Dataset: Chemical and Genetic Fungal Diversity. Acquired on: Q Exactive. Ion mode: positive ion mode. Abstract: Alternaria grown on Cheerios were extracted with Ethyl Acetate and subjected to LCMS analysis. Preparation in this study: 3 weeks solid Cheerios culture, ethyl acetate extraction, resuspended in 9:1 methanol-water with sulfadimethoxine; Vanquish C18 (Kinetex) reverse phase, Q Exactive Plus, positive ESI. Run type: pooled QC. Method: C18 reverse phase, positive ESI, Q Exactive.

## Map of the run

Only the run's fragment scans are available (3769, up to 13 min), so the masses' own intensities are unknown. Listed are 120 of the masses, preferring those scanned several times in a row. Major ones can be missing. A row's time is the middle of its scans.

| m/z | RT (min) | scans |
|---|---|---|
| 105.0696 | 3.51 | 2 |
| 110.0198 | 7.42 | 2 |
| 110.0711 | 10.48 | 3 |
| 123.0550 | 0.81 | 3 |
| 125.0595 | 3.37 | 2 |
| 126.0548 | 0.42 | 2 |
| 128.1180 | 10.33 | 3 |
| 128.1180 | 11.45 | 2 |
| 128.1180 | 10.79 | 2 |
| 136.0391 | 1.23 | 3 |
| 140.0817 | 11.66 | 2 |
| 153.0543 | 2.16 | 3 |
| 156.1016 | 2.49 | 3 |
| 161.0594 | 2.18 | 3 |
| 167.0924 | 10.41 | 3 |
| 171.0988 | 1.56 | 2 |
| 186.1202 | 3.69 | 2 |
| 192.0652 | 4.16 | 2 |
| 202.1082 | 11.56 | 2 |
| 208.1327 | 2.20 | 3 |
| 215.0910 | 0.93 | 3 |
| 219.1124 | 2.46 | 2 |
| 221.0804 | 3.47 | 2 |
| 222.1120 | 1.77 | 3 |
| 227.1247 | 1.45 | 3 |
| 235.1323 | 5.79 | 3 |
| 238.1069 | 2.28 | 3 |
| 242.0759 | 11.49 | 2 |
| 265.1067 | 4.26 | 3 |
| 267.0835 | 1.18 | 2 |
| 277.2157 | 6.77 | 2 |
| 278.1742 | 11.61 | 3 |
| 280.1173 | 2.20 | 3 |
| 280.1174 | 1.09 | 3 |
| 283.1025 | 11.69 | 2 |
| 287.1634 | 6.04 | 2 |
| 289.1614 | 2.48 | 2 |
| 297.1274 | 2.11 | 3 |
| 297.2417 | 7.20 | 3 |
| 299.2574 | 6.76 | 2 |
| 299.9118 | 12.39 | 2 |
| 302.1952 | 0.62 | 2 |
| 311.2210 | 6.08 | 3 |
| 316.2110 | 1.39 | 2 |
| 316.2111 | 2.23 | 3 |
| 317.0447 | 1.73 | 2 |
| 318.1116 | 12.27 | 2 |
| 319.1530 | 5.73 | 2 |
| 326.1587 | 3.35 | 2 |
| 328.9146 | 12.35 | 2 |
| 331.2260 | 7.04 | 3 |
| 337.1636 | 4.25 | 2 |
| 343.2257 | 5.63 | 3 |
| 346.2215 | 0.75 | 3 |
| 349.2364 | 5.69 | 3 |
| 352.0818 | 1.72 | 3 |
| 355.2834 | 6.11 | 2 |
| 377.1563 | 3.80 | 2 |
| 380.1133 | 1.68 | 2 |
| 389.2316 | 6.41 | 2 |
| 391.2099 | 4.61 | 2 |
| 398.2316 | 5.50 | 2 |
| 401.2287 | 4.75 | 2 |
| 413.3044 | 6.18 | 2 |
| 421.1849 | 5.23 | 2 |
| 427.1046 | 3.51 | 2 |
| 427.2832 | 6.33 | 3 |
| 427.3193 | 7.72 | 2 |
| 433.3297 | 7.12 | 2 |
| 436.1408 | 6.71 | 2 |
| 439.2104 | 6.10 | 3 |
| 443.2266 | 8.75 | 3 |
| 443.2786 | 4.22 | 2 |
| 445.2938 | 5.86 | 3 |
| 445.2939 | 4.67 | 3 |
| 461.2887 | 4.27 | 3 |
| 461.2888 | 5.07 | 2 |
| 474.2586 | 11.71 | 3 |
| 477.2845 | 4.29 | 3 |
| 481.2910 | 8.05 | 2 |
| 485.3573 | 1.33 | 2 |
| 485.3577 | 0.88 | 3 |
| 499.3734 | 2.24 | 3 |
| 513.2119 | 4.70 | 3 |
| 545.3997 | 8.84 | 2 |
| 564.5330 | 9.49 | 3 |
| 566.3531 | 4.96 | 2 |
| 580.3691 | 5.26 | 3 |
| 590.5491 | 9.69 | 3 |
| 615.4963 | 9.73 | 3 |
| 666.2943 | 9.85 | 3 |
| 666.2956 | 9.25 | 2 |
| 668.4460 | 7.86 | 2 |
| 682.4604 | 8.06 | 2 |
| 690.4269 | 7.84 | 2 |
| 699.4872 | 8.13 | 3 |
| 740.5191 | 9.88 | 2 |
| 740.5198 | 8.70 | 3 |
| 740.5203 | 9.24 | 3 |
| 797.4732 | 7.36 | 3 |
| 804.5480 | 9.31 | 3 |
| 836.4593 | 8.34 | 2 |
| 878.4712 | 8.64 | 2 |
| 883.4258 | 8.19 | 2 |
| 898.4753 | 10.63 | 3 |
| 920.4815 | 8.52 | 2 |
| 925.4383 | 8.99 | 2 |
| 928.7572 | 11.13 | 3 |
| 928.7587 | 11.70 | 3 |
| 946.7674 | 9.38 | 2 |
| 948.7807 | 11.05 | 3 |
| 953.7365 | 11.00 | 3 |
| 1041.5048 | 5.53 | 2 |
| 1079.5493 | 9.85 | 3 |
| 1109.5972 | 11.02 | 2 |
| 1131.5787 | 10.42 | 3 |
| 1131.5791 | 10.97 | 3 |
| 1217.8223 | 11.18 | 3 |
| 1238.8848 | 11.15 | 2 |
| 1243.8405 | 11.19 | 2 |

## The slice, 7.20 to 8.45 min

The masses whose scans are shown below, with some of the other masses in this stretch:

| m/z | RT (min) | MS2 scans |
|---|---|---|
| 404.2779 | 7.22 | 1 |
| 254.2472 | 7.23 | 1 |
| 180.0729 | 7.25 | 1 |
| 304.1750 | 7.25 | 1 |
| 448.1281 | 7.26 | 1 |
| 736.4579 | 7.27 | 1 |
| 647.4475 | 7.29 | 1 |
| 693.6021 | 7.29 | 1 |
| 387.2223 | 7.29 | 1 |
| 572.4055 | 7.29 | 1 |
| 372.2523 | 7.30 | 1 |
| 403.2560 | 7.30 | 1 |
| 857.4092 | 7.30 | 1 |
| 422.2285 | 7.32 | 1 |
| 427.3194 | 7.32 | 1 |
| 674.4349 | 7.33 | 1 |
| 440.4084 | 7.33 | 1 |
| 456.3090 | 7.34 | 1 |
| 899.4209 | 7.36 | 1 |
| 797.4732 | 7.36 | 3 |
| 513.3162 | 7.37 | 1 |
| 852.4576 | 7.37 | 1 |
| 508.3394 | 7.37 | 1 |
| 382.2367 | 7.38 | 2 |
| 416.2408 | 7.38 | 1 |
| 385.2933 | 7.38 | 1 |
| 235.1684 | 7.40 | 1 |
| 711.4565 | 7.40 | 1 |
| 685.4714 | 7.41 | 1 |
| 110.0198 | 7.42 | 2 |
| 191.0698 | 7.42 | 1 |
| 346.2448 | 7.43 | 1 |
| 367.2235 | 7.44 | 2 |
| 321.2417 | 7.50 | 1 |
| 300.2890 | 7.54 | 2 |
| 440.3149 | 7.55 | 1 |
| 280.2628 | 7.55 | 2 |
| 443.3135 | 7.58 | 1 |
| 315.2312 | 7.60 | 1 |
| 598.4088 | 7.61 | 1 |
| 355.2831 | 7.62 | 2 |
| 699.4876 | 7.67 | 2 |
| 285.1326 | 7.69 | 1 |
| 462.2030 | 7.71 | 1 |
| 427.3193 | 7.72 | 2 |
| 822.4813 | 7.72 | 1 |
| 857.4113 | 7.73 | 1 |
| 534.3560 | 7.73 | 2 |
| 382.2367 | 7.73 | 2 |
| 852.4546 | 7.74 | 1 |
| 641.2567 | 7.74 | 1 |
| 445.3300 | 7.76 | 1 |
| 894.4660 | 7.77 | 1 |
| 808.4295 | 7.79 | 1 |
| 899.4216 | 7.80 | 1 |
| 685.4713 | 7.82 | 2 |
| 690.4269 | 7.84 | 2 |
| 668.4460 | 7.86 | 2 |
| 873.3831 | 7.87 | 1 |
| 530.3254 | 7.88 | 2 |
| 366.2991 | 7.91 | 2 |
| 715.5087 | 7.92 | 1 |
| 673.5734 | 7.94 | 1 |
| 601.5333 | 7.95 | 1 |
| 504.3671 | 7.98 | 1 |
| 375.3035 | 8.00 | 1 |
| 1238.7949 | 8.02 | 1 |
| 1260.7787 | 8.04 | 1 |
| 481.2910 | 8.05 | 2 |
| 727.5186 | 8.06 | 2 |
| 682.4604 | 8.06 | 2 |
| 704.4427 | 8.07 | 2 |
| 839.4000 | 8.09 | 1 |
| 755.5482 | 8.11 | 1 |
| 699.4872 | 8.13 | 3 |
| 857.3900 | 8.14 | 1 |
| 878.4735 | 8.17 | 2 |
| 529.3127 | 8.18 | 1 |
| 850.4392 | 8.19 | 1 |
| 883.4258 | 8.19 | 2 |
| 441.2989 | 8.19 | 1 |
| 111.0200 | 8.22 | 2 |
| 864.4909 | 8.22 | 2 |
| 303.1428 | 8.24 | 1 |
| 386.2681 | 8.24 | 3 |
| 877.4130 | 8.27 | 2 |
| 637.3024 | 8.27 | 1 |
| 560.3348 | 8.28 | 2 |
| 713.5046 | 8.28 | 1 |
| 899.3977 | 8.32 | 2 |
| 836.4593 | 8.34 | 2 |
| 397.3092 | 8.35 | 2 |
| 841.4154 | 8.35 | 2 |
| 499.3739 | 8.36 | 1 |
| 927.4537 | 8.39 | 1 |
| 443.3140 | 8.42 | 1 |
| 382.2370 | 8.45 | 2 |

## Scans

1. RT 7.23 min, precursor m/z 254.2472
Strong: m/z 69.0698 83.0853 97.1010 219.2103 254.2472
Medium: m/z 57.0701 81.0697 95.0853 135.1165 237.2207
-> C16H32NO+; most likely C16H31NO as [M+H]+. No structure assigned. Confidence 0.75. Class: Fatty Acyls.
Peak formulas, by exact mass:
57.0701: C4H9+
69.0698: C5H9+
81.0697: C6H9+
83.0853: C6H11+
95.0853: C7H11+
97.1010: C7H13+
135.1165: C10H15+
219.2103: C16H27+
237.2207: C16H29O+
254.2472: C16H32NO+ (precursor)

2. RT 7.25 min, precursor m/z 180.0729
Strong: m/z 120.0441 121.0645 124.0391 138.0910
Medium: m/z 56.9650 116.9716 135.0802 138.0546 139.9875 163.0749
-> Best ion formula, uncertain: C10H11O3+. The selected precursor is its M+1 isotope peak.

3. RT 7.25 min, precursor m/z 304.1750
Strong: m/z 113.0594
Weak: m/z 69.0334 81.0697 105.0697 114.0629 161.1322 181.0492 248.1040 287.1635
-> [M+NH4]+ of C14H22O6; a weak lead is C=C(C)C(=O)OCCOCCOCCOC(=O)C(=C)C or something close to it. Confidence 0.52. Class: Carboxylic acids and derivatives.
Peak formulas, by exact mass:
69.0334: C4H5O+
113.0594: C6H9O2+
161.1322: C12H17+
Chance of each structure for C14H22O6 [M+NH4]+:
C=C(C)C(=O)OCCOCCOCCOC(=O)C(=C)C 0.41
something else 0.59

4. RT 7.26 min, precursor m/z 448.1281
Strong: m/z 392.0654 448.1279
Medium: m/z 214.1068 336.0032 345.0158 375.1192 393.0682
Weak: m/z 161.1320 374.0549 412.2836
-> Precursor loses C4H8 to 392.0654. Small ions: 161.1320 C12H17+. Ranked ion formulas (unconfirmed): C18H28NO8P2+, score 0.39.

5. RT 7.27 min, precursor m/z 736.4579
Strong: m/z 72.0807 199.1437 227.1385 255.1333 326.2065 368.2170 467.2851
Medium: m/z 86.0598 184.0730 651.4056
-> Small ions: 86.0598 C4H8NO+, 72.0807 C4H10N+. Ranked ion formulas (unconfirmed): C35H66N3O13+, score 0.10.

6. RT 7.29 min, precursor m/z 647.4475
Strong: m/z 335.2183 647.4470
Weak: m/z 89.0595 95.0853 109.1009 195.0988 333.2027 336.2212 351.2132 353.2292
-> Best ion formula, uncertain: C36H64NaO8+. A better scan would help confirm this. Confidence 0.84.
Peak formulas, by exact mass:
95.0853: C7H11+
109.1009: C8H13+
195.0988: C9H16NaO3+
333.2027: C18H30NaO4+
335.2183: C18H32NaO4+
351.2132: C18H32NaO5+
353.2292: C18H34NaO5+
647.4470: C36H64NaO8+ (precursor)

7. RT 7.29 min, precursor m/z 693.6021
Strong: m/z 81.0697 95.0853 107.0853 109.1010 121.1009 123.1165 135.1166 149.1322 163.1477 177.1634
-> Small ions: 163.1477 C12H19+, 149.1322 C11H17+, 135.1166 C10H15+, 123.1165 C9H15+, 121.1009 C9H13+, 109.1010 C8H13+, 107.0853 C8H11+, 95.0853 C7H11+, 81.0697 C6H9+.

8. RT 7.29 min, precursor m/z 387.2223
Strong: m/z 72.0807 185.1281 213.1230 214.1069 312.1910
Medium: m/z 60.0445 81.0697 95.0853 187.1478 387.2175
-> C17H31N4O6+; most likely C17H30N4O6 as [M+H]+. No structure assigned. A better scan would help confirm this. Confidence 0.83.
Peak formulas, by exact mass:
60.0445: C2H6NO+
72.0807: C4H10N+
81.0697: C6H9+
95.0853: C7H11+
185.1281: C9H17N2O2+
187.1478: C14H19+
213.1230: C10H17N2O3+
214.1069: C10H16NO4+
312.1910: C15H26N3O4+
Chance of each structure for C17H30N4O6 [M+H]+:
CC(C)C(NC(=O)C1CC(O)CN1)C(=O)NC(C(=O)NCC(=O)O)C(C)C (in silico) 0.16
something else 0.84

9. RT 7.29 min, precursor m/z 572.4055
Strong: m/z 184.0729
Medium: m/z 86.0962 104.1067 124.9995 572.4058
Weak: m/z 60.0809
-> Tentatively the lipid LPC 23:2 or its isomer PC O-23:2 (C31H60NO7P, [M+H-H2O]+). Confidence 0.60.
Peak formulas, by exact mass:
60.0809: C3H10N+
86.0962: C5H12N+
104.1067: C5H14NO+
124.9995: C2H6O4P+
184.0729: C5H15NO4P+
572.4058: C31H59NO6P+ (precursor)

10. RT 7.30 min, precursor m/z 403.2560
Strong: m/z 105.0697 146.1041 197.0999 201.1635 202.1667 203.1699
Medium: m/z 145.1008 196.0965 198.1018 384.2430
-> Small ions: 145.1008 C11H13+, 105.0697 C8H9+.

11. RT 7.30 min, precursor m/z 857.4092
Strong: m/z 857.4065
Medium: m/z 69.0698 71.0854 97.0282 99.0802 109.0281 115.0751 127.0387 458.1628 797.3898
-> Precursor loses C2H4O2 to 797.3898. Small ions: 127.0387 C6H7O3+, 115.0751 C6H11O2+, 109.0281 C6H5O2+, 99.0802 C6H11O+, 97.0282 C5H5O2+, 71.0854 C5H11+, 69.0698 C5H9+.

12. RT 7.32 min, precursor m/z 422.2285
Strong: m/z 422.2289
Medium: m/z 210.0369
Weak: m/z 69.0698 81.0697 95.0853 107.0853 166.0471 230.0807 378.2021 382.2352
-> Best ion formula, uncertain: C24H33NNaO4+. Confidence 0.81.
Peak formulas, by exact mass:
69.0698: C5H9+
81.0697: C6H9+
95.0853: C7H11+
107.0853: C8H11+
166.0471: C6H9NNaO3+
230.0807: C13H12NO3+
378.2021: C22H29NNaO3+
422.2289: C24H33NNaO4+ (precursor)

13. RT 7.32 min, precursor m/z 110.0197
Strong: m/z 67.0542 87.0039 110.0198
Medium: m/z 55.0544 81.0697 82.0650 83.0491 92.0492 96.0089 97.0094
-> Likely inorganic or metal-containing ion. A better scan would help confirm this. Confidence 0.89.

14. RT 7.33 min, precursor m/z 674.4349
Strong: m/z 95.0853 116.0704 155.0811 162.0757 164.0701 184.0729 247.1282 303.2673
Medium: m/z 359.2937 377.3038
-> Ranked ion formulas (unconfirmed): C37H60N3O8+, score 0.52. If right, neutral C37H59N3O8, [M+H]+. If C37H60N3O8+: fragment formulas: 377.3038 C24H41O3+, 359.2937 C24H39O2+, 303.2673 C21H35O+, 247.1282 C10H19N2O5+, 164.0701 C9H10NO2+, 162.0757 C6H12NO4+, 155.0811 C7H11N2O2+, 116.0704 C5H10NO2+, 95.0853 C7H11+.

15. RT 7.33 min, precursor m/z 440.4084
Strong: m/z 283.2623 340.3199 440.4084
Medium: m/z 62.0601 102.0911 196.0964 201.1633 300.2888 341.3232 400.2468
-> Best ion formula, uncertain: C27H54NO3+. Confidence 0.56.
Peak formulas, by exact mass:
62.0601: C2H8NO+
102.0911: C5H12NO+
201.1633: C15H21+
283.2623: C18H35O2+
300.2888: C18H38NO2+
340.3199: C21H42NO2+
440.4084: C27H54NO3+ (precursor)
Chance of each structure for C27H53NO3 [M+H]+:
CCCCCCCCCCCCCCCC(=O)OCCN1C(C)(C)CC(O)CC1(C)C (in silico) 0.14
something else 0.86

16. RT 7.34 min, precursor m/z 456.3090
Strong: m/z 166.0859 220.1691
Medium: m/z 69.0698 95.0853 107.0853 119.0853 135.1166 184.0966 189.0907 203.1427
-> Best ion formula, uncertain: C28H42NO4+. A better scan would help confirm this. Confidence 0.90.
Peak formulas, by exact mass:
69.0698: C5H9+
95.0853: C7H11+
107.0853: C8H11+
119.0853: C9H11+
135.1166: C10H15+
166.0859: C9H12NO2+
184.0966: C9H14NO3+
189.0907: C12H13O2+
203.1427: C14H19O+
220.1691: C14H22NO+

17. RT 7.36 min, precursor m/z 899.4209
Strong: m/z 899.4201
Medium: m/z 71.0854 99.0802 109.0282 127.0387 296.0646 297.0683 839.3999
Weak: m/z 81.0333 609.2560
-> Best ion formula, uncertain: C42H68NaO19+. Confidence 0.56.
Peak formulas, by exact mass:
71.0854: C5H11+
81.0333: C5H5O+
99.0802: C6H11O+
109.0282: C6H5O2+
127.0387: C6H7O3+
296.0646: C15H13NaO5+•
839.3999: C40H64NaO17+
899.4201: C42H68NaO19+ (precursor)

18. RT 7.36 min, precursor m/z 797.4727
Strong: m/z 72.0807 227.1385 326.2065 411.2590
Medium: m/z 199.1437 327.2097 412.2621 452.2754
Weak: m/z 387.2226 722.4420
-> Small ions: 72.0807 C4H10N+.

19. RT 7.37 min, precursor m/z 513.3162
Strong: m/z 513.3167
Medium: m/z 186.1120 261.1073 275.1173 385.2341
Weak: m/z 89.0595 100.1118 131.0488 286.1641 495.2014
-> Ranked ion formulas (unconfirmed): C26H45N2O8+, score 0.51. If C26H45N2O8+: assigned ions: 385.2341 C19H33N2O6+, 286.1641 C14H24NO5+, 275.1173 C18H15N2O+, 261.1073 C10H17N2O6+, 186.1120 C9H16NO3+, 131.0488 C9H7O+, 100.1118 C6H14N+, 89.0595 C4H9O2+.

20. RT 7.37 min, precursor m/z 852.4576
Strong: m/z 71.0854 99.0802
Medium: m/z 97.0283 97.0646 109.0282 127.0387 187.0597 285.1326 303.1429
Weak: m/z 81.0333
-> Small ions: 127.0387 C6H7O3+, 109.0282 C6H5O2+, 99.0802 C6H11O+, 97.0646 C6H9O+, 97.0283 C5H5O2+, 81.0333 C5H5O+, 71.0854 C5H11+.

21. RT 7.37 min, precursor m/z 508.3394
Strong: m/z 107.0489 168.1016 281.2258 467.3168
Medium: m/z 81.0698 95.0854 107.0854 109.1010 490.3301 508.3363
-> Precursor loses H2O to 490.3301. Ranked ion formulas (unconfirmed): C25H51NO7P+, score 0.61; C32H46NO4+, score 0.36. If right, neutral C25H50NO7P, [M+H]+. If C25H51NO7P+: assigned ions: 490.3301 C25H49NO6P+, 168.1016 C9H14NO2+, 109.1010 C8H13+, 107.0854 C8H11+, 107.0489 C7H7O+, 95.0854 C7H11+, 81.0698 C6H9+.

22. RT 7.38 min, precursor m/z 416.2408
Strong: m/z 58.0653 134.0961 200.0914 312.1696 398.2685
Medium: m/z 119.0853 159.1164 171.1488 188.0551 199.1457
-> Best ion formula, uncertain: C24H34NO5+. A better scan would help confirm this. Confidence 0.88.
Peak formulas, by exact mass:
58.0653: C3H8N+
119.0853: C9H11+
134.0961: C9H12N+
159.1164: C12H15+
188.0551: C7H10NO5+
200.0914: C9H14NO4+

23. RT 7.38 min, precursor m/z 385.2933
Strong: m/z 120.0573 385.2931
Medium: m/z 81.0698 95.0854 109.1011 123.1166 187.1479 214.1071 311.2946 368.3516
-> Best ion formula, uncertain: C20H42NaO5+. Another ion of the same compound would help confirm this. Confidence 0.59.
Peak formulas, by exact mass:
81.0698: C6H9+
95.0854: C7H11+
109.1011: C8H13+
123.1166: C9H15+
187.1479: C14H19+
311.2946: C20H39O2+
385.2931: C20H42NaO5+ (precursor)

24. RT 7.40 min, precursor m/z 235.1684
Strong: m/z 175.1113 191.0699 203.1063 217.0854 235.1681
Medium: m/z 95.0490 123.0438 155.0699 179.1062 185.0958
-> Best ion formula, uncertain: C15H23O2+.

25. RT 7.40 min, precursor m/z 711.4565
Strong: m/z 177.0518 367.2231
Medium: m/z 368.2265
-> Best ion formula, uncertain: C44H64NaO6+. Confidence 0.72. Class: Prenol lipids.
Peak formulas, by exact mass:
177.0518: C8H10NaO3+
367.2231: C22H32NaO3+

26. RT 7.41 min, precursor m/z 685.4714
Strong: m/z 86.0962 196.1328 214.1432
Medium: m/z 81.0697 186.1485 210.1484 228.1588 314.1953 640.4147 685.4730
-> [M+NH4]+ of C35H61N3O9; a weak lead is Enniatin I, CCC(C)C1OC(=O)C(C(C)C)N(C)C(=O)C(C(C)C)OC(=O)C(C(C)C)N(C)C(=O)C(C(C)CC)OC(=O)C(C(C)C)N(C)C1=O or something close to it. Confidence 0.52. Class: Peptidomimetics.
Peak formulas, by exact mass:
81.0697: C6H9+
86.0962: C5H12N+
186.1485: C10H20NO2+
196.1328: C11H18NO2+
210.1484: C12H20NO2+
214.1432: C11H20NO3+
228.1588: C12H22NO3+
314.1953: C16H28NO5+
640.4147: C33H58N3O9+
685.4730: C35H65N4O9+ (precursor)

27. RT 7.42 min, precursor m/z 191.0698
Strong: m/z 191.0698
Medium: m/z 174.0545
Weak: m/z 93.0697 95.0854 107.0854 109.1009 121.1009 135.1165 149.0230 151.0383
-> Composition C11H11O3+; not identified further. Another ion of the same compound would help confirm this.

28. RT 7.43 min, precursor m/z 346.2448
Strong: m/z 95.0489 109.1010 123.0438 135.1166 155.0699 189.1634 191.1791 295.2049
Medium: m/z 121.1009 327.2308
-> Small ions: 135.1166 C10H15+, 123.0438 C7H7O2+, 121.1009 C9H13+, 109.1010 C8H13+, 95.0489 C6H7O+.

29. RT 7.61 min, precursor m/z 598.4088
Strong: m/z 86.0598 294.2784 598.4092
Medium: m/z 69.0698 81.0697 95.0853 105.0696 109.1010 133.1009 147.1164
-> Composition C36H56NO6+; not identified further. Confidence 0.94.
Peak formulas, by exact mass:
69.0698: C5H9+
81.0697: C6H9+
86.0598: C4H8NO+
95.0853: C7H11+
105.0696: C8H9+
109.1010: C8H13+
133.1009: C10H13+
147.1164: C11H15+
294.2784: C19H36NO+
598.4092: C36H56NO6+ (precursor)

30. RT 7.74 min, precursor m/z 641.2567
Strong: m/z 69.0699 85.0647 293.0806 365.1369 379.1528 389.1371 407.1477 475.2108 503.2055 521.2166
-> C34H41O12+; most likely C34H40O12 as [M+H]+. No structure assigned. Confidence 0.93.
Peak formulas, by exact mass:
69.0699: C5H9+
85.0647: C5H9O+
293.0806: C18H13O4+
365.1369: C22H21O5+
379.1528: C23H23O5+
389.1371: C24H21O5+
407.1477: C24H23O6+
475.2108: C29H31O6+
503.2055: C30H31O7+
521.2166: C30H33O8+
Chance of each structure for C34H40O12 [M+H]+:
Cochliodone J, CC(=O)OC1(C)C(=O)C2=C(CC3(CCCC(C)O3)OC2)C(=C2C(=O)C(C)(OC(C)=O)C(=O)C3=C2CC2(CCCC(C)O2)OC3)C1=O 0.35
CC(=O)OC1(C)C(=O)C2=COC(CCCC(C)O)=CC2=C(C2=C3CC4(CCCC(C)O4)OC=C3C(O)C(C)(OC(C)=O)C2=O)C1=O (in silico) 0.03
something else 0.62

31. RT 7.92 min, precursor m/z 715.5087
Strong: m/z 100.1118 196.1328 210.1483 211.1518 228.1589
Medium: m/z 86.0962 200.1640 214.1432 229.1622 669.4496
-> Small ions: 100.1118 C6H14N+, 86.0962 C5H12N+. Possible markers: 86.0962 (leucine or isoleucine immonium).

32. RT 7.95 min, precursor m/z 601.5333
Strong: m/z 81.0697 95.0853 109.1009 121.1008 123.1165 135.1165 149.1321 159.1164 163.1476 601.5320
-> Formula only (level 4): ion C43H69O+; adduct uncertain.
Peak formulas, by exact mass:
81.0697: C6H9+
95.0853: C7H11+
109.1009: C8H13+
121.1008: C9H13+
123.1165: C9H15+
135.1165: C10H15+
149.1321: C11H17+
159.1164: C12H15+
163.1476: C12H19+
601.5320: C43H69O+ (precursor)

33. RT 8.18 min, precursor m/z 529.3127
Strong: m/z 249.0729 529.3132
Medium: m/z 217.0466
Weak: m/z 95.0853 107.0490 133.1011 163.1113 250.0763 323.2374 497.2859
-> C29H46NaO7+; most likely C29H46O7 as [M+Na]+. No structure assigned. Confidence 0.91.
Peak formulas, by exact mass:
95.0853: C7H11+
107.0490: C7H7O+
133.1011: C10H13+
163.1113: C11H15O+
217.0466: C10H10NaO4+
249.0729: C11H14NaO5+
323.2374: C23H31O+
497.2859: C28H42NaO6+
529.3132: C29H46NaO7+ (precursor)

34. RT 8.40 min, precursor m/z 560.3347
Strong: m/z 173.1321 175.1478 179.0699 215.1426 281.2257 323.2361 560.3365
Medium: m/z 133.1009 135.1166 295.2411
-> Best ion formula, uncertain: C35H46NO5+. A better scan would help confirm this. Confidence 0.69.
Peak formulas, by exact mass:
133.1009: C10H13+
135.1166: C10H15+
173.1321: C13H17+
175.1478: C13H19+
179.0699: C10H11O3+
215.1426: C15H19O+
281.2257: C21H29+
295.2411: C22H31+
323.2361: C23H31O+
560.3365: C35H46NO5+ (precursor)

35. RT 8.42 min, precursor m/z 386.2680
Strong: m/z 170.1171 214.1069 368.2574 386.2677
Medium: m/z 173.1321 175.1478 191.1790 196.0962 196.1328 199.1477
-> C24H36NO3+; most likely C24H35NO3 as [M+H]+. No structure assigned. Confidence 0.92.
Peak formulas, by exact mass:
170.1171: C9H16NO2+
173.1321: C13H17+
175.1478: C13H19+
191.1790: C14H23+
196.0962: C10H14NO3+
196.1328: C11H18NO2+
199.1477: C15H19+
368.2574: C24H34NO2+
386.2677: C24H36NO3+ (precursor)

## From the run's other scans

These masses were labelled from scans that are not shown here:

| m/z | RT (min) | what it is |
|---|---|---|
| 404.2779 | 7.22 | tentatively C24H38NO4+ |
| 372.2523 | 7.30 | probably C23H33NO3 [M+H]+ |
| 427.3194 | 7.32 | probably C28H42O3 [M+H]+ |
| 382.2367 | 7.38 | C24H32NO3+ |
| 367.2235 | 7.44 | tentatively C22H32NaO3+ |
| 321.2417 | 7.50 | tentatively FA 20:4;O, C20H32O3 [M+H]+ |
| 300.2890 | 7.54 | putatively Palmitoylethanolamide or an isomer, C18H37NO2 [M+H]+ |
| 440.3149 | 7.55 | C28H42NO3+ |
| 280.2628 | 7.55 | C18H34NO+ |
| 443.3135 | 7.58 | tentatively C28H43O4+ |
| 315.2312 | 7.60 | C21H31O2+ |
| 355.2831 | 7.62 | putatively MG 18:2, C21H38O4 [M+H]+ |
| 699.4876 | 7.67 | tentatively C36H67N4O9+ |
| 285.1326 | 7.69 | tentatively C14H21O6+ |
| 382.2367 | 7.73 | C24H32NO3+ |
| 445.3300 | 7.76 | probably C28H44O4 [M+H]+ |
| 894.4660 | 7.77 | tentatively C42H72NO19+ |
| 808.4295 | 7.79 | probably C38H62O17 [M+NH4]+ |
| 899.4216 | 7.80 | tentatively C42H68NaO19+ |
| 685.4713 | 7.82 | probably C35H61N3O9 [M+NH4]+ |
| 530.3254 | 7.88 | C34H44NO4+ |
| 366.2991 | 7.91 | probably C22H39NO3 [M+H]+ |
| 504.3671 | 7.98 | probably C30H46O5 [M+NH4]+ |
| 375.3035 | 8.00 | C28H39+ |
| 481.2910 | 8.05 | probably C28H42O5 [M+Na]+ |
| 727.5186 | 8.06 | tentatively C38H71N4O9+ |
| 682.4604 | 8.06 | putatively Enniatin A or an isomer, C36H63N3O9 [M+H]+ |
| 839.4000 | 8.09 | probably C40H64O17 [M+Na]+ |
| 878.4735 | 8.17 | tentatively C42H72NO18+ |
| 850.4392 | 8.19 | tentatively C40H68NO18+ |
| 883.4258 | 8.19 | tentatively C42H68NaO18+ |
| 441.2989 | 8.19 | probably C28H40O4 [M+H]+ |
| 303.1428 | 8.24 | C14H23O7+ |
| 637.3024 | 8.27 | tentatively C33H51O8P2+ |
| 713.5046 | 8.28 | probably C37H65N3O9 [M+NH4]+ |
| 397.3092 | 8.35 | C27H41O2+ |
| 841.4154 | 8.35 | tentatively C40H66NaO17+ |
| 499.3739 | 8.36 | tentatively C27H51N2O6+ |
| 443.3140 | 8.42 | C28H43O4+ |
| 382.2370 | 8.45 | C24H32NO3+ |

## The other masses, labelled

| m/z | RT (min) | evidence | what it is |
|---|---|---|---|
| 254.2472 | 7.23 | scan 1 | probably C16H31NO [M+H]+ |
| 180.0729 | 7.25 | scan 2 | perhaps an isotope peak of C10H11O3+ |
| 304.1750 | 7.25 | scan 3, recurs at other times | tentatively C=C(C)C(=O)OCCOCCOCCOC(=O)C(=C)C or an isomer, C14H22O6 [M+NH4]+, usually a lab contaminant (perhaps background, or a peak's tail) |
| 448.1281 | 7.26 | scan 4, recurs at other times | unknown (perhaps background, or a peak's tail) |
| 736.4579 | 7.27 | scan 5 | unknown |
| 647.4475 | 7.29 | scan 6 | tentatively C36H64NaO8+ |
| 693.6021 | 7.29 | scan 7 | unknown |
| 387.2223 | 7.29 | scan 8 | probably C17H30N4O6 [M+H]+ |
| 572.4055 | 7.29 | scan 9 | tentatively LPC 23:2 or its isomer PC O-23:2, C31H60NO7P [M+H-H2O]+ |
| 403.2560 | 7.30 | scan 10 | unknown |
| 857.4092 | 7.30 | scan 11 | unknown |
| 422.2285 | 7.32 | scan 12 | tentatively C24H33NNaO4+ |
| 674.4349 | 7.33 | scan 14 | unknown |
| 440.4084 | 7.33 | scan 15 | tentatively C27H54NO3+ |
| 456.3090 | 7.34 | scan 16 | tentatively C28H42NO4+ |
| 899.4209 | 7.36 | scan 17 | tentatively C42H68NaO19+ |
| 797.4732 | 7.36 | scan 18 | unknown |
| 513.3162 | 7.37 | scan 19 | unknown |
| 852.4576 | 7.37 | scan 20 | unknown |
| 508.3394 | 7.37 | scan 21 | unknown |
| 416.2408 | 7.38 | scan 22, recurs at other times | tentatively C24H34NO5+ (perhaps background, or a peak's tail) |
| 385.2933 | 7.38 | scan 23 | tentatively C20H42NaO5+ |
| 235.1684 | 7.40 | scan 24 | tentatively C15H23O2+ |
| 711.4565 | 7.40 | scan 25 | tentatively C44H64NaO6+ |
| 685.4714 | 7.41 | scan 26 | tentatively Enniatin I or an isomer, C35H61N3O9 [M+NH4]+ |
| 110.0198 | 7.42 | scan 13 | probably an inorganic or metal-containing ion |
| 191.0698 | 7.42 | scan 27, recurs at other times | probably C11H11O3+ (perhaps background, or a peak's tail) |
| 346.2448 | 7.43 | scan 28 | unknown |
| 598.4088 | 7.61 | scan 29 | C36H56NO6+ |
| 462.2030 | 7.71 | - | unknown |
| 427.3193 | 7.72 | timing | probably [M+H-H2O]+ of the molecule that gives 445.3300 (C28H44O4) |
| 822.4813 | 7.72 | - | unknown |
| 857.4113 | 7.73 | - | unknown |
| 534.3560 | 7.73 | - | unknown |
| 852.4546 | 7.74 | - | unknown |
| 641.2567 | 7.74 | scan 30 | probably C34H40O12 [M+H]+ |
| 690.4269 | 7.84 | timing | probably [M+Na]+ of the molecule that gives 685.4713 (C35H61N3O9) |
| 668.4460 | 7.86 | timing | probably [M+H]+ of the molecule that gives 685.4713 (C35H61N3O9) |
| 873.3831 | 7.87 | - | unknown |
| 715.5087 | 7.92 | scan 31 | unknown |
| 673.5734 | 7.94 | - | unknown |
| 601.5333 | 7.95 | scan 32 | C43H69O+ |
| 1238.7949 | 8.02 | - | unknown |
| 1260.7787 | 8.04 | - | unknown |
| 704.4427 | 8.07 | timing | probably [M+Na]+ of the molecule that gives 682.4604 (putatively Enniatin A or an isomer) |
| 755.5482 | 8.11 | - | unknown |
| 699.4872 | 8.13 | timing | probably [M+NH4]+ of the molecule that gives 682.4604 (putatively Enniatin A or an isomer) |
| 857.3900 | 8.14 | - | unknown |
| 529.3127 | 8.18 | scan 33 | probably C29H46O7 [M+Na]+ |
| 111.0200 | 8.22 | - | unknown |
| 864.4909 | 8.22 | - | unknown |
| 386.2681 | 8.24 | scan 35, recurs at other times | probably C24H35NO3 [M+H]+ (perhaps background, or a peak's tail) |
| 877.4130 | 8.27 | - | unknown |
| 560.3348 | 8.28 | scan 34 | tentatively C35H46NO5+ |
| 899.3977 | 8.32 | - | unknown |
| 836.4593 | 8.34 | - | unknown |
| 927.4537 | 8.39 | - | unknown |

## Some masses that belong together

- At 7.76 min, 2 masses probably come from one molecule, C28H44O4: 445.3300 [M+H]+ and 427.3193 [M+H-H2O]+.
- At 7.82 min, 3 masses probably come from one molecule, C35H61N3O9: 685.4713 [M+NH4]+, 668.4460 [M+H]+ and 690.4269 [M+Na]+.
- At 8.06 min, 3 masses probably come from one molecule, putatively Enniatin A or an isomer (C36H63N3O9): 682.4604 [M+H]+, 704.4427 [M+Na]+ and 699.4872 [M+NH4]+.